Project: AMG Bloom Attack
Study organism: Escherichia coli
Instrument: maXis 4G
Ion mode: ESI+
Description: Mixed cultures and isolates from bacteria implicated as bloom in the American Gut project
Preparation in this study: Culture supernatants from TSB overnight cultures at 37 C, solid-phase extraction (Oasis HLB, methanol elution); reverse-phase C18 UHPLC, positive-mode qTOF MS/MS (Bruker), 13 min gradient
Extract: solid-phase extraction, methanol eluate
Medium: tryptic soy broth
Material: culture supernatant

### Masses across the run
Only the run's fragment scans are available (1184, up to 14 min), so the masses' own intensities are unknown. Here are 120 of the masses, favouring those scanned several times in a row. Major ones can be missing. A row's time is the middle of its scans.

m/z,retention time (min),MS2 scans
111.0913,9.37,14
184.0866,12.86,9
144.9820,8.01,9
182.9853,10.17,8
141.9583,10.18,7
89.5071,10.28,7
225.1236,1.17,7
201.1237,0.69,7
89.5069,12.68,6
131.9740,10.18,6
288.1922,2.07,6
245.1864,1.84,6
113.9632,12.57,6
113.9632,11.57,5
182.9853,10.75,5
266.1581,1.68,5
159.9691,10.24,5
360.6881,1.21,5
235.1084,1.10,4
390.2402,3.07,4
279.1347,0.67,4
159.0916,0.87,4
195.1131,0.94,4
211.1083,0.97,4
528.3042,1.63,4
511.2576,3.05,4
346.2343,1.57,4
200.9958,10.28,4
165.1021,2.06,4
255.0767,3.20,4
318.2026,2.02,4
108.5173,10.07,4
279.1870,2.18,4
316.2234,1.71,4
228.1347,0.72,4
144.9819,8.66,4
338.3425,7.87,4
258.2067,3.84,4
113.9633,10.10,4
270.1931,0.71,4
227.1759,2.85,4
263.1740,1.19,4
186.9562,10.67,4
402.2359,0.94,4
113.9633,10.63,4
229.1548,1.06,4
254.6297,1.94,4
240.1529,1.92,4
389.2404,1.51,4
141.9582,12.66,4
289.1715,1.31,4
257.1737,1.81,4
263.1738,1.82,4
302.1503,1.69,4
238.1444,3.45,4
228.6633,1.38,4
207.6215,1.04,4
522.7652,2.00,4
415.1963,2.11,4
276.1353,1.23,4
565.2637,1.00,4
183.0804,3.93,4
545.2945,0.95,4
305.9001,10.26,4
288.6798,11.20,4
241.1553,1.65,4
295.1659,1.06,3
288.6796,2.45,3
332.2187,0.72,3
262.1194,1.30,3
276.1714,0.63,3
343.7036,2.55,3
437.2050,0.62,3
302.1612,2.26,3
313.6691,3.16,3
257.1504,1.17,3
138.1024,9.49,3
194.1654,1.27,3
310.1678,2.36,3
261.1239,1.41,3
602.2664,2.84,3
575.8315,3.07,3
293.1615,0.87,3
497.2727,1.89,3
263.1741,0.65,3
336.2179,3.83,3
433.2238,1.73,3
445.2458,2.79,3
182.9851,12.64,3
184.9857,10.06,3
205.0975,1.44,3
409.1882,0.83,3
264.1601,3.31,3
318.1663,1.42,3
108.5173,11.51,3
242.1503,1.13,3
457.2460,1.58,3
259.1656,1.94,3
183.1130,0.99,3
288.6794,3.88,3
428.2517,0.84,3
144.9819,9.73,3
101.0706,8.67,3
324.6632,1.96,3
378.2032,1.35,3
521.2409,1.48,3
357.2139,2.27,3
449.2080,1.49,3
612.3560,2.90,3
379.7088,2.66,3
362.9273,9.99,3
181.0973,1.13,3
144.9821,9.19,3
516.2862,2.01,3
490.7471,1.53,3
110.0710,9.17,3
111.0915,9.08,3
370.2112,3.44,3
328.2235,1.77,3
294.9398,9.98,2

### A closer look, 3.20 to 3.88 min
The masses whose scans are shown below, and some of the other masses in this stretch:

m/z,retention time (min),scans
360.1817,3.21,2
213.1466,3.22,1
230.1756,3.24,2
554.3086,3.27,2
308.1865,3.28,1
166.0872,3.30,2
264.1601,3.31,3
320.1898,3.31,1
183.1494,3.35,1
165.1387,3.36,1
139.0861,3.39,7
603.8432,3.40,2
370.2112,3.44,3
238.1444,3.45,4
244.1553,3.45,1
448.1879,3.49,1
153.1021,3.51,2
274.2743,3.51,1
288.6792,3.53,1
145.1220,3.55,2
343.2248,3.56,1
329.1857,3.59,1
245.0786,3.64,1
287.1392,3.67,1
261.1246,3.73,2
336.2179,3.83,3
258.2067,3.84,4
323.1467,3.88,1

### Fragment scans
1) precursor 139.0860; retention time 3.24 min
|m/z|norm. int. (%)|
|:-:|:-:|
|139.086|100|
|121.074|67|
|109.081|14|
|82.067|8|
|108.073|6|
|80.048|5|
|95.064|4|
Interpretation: Ion C7H11N2O+, likely [M+H]+ of C7H10N2O; structure open. This scan alone may not settle the call.
Peaks: 139.086: C7H11N2O+ (precursor) | 121.074: C7H9N2+ loss of H2O | 80.048: C5H6N+ loss of C2H5NO

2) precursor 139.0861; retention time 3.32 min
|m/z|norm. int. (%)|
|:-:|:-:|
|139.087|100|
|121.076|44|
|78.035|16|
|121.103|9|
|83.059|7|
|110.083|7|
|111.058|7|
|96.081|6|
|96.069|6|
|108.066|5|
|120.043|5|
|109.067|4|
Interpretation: Ion C7H11N2O+, likely [M+H]+ of C7H10N2O; structure open.
Peaks: 139.087: C7H11N2O+ (precursor) | 121.076: C7H9N2+ loss of H2O | 96.081: C6H10N+ loss of HNCO | 83.059: C4H7N2+ loss of C3H4O | 78.035: C5H4N+ loss of C2H7NO
Candidates for C7H10N2O [M+H]+, with the chance of each: 14% 4-methyl-3-prop-2-enyl-1,4-dihydropyrazol-5-one, C=CCC1=NNC(=O)C1C | 4% 2-methyl-6,7-dihydro-5H-pyrrolo[1,2-a]imidazol-6-ol, Cc1cn2c(n1)CC(O)C2 | 3% 1-(2-imino-3H-pyrrol-1-yl)propan-2-one, CC(=O)CN1C=CCC1=N | 79% something else

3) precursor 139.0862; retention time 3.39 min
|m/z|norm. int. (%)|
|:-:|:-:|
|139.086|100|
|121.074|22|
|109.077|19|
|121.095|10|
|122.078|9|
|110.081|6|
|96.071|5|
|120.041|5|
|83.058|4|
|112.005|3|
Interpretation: Composition C7H11N2O+; not identified further. This scan alone may not settle the call.

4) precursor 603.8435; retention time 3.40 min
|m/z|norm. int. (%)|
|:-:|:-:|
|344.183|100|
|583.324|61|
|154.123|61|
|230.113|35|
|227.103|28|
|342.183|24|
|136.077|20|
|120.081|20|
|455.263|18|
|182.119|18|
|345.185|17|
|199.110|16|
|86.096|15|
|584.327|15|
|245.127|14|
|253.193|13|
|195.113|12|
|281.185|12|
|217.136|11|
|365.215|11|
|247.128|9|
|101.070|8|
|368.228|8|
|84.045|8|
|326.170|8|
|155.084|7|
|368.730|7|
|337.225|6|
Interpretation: Fragments with one fitting formula: 120.081 C8H10N+, 101.070 C4H9N2O+, 86.096 C5H12N+, 84.045 C4H6NO+. Often a marker: 120.081 (phenylalanine immonium), 86.096 (leucine or isoleucine immonium); isomers are possible.

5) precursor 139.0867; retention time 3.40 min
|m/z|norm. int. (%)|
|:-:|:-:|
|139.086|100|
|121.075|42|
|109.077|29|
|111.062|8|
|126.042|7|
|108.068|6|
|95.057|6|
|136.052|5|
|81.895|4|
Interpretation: Ion formula probably C7H11N2O+.
Peaks: 139.086: C7H11N2O+ (precursor) | 121.075: C7H9N2+ loss of H2O | 109.077: C6H9N2+ loss of CH2O

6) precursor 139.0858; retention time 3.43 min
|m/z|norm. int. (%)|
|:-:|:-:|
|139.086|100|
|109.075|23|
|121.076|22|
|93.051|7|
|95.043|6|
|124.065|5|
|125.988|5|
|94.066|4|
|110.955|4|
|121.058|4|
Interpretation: Ion C7H11N2O+, likely [M+H]+ of C7H10N2O; structure open.
Peaks: 139.086: C7H11N2O+ (precursor) | 121.076: C7H9N2+ loss of H2O | 109.075: C6H9N2+ loss of CH2O | 94.066: C6H8N+ loss of CH3NO
Candidates for C7H10N2O [M+H]+, with the chance of each: 12% CCc1cncc(CO)n1 (in silico) | 5% (3-amino-5-methyl-4-pyridinyl)methanol, Cc1cncc(N)c1CO | 83% something else

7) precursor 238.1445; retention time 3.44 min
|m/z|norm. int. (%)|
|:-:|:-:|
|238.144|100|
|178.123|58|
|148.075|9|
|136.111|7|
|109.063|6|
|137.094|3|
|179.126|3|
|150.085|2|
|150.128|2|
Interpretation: Ion C13H20NO3+, likely [M+H]+ of C13H19NO3; structure open.
Peaks: 238.144: C13H20NO3+ (precursor) | 178.123: C11H16NO+ loss of C2H4O2 | 150.128: C10H16N+ loss of C3H4O3 | 148.075: C9H10NO+ loss of C4H10O2 | 136.111: C9H14N+ | 109.063: C7H9O+

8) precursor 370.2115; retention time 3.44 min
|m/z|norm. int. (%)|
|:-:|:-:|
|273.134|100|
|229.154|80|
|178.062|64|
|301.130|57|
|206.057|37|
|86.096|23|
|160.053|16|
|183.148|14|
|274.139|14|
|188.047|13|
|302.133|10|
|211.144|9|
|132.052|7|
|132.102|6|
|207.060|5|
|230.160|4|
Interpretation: Ion formula probably C21H28N3O3+. This ion alone may not settle the call.
Peaks: 229.154: C11H21N2O3+ | 211.144: C11H19N2O2+ | 206.057: C9H8N3O3+ | 183.148: C10H19N2O+ | 132.102: C6H14NO2+ | 86.096: C5H12N+

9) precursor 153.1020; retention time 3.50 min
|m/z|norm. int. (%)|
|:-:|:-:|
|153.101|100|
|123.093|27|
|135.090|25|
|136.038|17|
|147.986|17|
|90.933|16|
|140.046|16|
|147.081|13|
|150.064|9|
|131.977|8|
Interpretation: Composition C8H13N2O+; not identified further. This scan alone may not settle the call.

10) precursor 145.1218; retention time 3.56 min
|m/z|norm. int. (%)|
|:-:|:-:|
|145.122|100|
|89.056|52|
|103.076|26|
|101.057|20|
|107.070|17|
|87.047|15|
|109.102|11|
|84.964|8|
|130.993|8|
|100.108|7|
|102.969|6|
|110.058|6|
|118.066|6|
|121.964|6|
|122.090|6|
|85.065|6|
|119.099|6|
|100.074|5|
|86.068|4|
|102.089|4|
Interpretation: Ion formula probably C8H17O2+.

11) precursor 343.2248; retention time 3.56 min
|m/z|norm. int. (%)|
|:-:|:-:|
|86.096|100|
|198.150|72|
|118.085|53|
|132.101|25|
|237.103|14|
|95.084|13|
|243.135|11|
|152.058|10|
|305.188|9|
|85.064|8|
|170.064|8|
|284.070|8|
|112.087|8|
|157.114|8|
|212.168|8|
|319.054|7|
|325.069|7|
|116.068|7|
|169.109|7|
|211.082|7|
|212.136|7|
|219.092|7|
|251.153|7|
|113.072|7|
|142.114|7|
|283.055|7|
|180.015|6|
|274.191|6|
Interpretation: Ion formula probably C17H31N2O5+. This scan alone may not settle the call.
Peaks: 198.150: C11H20NO2+ | 132.101: C6H14NO2+ | 118.085: C5H12NO2+ | 113.072: C5H9N2O+ | 95.084: C7H11+ | 86.096: C5H12N+ | 85.064: C5H9O+

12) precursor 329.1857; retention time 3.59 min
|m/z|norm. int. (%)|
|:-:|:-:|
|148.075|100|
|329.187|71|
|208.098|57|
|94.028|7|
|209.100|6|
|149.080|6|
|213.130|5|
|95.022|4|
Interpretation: Ion C19H25N2O3+, likely [M+H]+ of C19H24N2O3; structure open. This scan alone may not settle the call.
Peaks: 329.187: C19H25N2O3+ (precursor) | 208.098: C11H14NO3+ | 148.075: C9H10NO+ | 95.022: C4H3N2O+ | 94.028: C5H4NO+

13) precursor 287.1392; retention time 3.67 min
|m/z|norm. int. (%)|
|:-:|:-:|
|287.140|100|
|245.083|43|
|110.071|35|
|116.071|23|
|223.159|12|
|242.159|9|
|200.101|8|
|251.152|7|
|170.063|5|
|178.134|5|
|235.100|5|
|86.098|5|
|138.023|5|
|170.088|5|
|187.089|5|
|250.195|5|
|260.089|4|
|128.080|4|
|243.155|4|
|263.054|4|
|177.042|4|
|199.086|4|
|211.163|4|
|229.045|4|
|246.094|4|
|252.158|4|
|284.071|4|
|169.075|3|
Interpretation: Ion formula probably C16H19N2O3+. This scan alone may not settle the call.

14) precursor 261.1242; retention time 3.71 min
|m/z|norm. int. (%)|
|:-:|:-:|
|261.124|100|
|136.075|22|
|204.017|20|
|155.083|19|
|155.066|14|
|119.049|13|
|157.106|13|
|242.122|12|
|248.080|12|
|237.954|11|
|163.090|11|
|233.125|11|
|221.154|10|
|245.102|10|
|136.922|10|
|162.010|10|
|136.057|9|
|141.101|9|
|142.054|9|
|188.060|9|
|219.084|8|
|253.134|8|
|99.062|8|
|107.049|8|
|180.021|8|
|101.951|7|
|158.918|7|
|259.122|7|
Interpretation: Tentatively cyclo(tyrosyl-prolyl), O=C1NC(Cc2ccc(O)cc2)C(=O)N2CCCC12 or a related isomer (C14H16N2O3, [M+H]+).

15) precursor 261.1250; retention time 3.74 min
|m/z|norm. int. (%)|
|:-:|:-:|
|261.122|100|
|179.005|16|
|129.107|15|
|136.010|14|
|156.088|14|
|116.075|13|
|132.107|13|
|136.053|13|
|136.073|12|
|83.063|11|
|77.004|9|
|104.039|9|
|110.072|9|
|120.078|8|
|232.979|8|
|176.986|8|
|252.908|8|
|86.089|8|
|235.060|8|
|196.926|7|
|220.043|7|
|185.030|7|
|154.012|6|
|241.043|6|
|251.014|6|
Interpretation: Ion formula probably C14H17N2O3+. This scan alone may not settle the call.

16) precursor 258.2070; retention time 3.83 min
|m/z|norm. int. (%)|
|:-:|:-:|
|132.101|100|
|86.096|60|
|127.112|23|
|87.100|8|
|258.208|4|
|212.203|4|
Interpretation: Ion C14H28NO3+, likely [M+H]+ of C14H27NO3; structure open. Likely class: Carboxylic acids and derivatives.
Peaks: 258.208: C14H28NO3+ (precursor) | 132.101: C6H14NO2+ | 127.112: C8H15O+ | 86.096: C5H12N+
Candidates for C14H27NO3 [M+H]+, with the chance of each: 14% Leu-C8:0, CCCCCCCC(=O)NC(CC(C)C)C(=O)O | 6% 3-methyl-2-(octanoylamino)pentanoic acid, CCCCCCCC(=O)NC(C(=O)O)C(C)CC (in silico) | 80% something else

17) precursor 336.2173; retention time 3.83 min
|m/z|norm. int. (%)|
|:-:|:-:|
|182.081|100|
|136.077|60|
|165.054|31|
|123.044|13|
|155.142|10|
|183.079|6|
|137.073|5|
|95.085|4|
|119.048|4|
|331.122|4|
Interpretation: [M+H]+ of C19H29NO4. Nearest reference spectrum C10:0 N-Acyl Tyrosine, CCCCCCCCCC(=O)NC(Cc1ccc(O)cc1)C(=O)O; the fit is partial, so an isomer is as likely.
Peaks: 182.081: C9H12NO3+ | 165.054: C9H9O3+ | 155.142: C10H19O+ | 136.077: C8H10NO+ | 123.044: C7H7O2+ | 119.048: C8H7O+ | 95.085: C7H11+

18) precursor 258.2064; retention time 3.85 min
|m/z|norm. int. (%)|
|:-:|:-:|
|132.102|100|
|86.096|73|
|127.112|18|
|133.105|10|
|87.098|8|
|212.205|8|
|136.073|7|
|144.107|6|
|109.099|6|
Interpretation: Ion C14H28NO3+, likely [M+H]+ of C14H27NO3; structure open. Likely class: Carboxylic acids and derivatives. This scan alone may not settle the call.
Peaks: 132.102: C6H14NO2+ | 127.112: C8H15O+ | 86.096: C5H12N+

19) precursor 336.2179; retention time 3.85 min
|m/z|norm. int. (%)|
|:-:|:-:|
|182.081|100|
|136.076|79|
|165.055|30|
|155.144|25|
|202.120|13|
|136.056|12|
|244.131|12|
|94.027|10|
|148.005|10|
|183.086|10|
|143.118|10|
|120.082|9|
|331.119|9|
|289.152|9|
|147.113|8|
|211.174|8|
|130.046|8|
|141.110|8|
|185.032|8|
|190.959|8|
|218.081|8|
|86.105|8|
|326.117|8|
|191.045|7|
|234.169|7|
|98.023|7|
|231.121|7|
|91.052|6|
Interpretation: [M+H]+ of C19H29NO4; probably C10:0 N-Acyl Tyrosine, CCCCCCCCCC(=O)NC(Cc1ccc(O)cc1)C(=O)O or a near isomer. Likely class: Carboxylic acids and derivatives.
Peaks: 234.169: C11H24NO4+ | 202.120: C13H16NO+ | 182.081: C9H12NO3+ | 165.055: C9H9O3+ | 155.144: C10H19O+ | 136.076: C8H10NO+ | 98.023: C4H4NO2+ | 94.027: C5H4NO+
Candidates for C19H29NO4 [M+H]+, with the chance of each: 43% C10:0 N-Acyl Tyrosine, CCCCCCCCCC(=O)NC(Cc1ccc(O)cc1)C(=O)O | 57% something else

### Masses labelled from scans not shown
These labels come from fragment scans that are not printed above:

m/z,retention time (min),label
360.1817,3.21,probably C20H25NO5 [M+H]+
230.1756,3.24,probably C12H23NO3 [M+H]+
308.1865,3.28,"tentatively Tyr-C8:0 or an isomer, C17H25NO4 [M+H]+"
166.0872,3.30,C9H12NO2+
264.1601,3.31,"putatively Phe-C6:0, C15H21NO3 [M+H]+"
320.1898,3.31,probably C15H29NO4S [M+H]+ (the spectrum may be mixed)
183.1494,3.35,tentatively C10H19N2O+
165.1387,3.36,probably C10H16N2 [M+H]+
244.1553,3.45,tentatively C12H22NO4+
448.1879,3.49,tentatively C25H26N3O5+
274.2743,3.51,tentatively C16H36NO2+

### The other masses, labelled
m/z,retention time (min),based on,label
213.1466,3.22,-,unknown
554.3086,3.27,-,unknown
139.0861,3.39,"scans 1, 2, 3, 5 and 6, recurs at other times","probably C7H10N2O [M+H]+ (perhaps background, or a peak's tail)"
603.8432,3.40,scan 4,unknown
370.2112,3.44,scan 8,tentatively C21H28N3O3+
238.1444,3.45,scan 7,probably C13H19NO3 [M+H]+
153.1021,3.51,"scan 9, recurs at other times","probably C8H13N2O+ (perhaps background, or a peak's tail)"
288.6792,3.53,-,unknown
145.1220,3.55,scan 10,tentatively C8H17O2+
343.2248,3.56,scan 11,tentatively C17H31N2O5+
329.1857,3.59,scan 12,probably C19H24N2O3 [M+H]+
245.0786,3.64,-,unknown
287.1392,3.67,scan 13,tentatively C16H19N2O3+
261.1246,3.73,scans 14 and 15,"tentatively cyclo(tyrosyl-prolyl) or an isomer, C14H16N2O3 [M+H]+"
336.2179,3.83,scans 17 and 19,"likely C10:0 N-Acyl Tyrosine or an isomer, C19H29NO4 [M+H]+"
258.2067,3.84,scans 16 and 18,probably C14H27NO3 [M+H]+
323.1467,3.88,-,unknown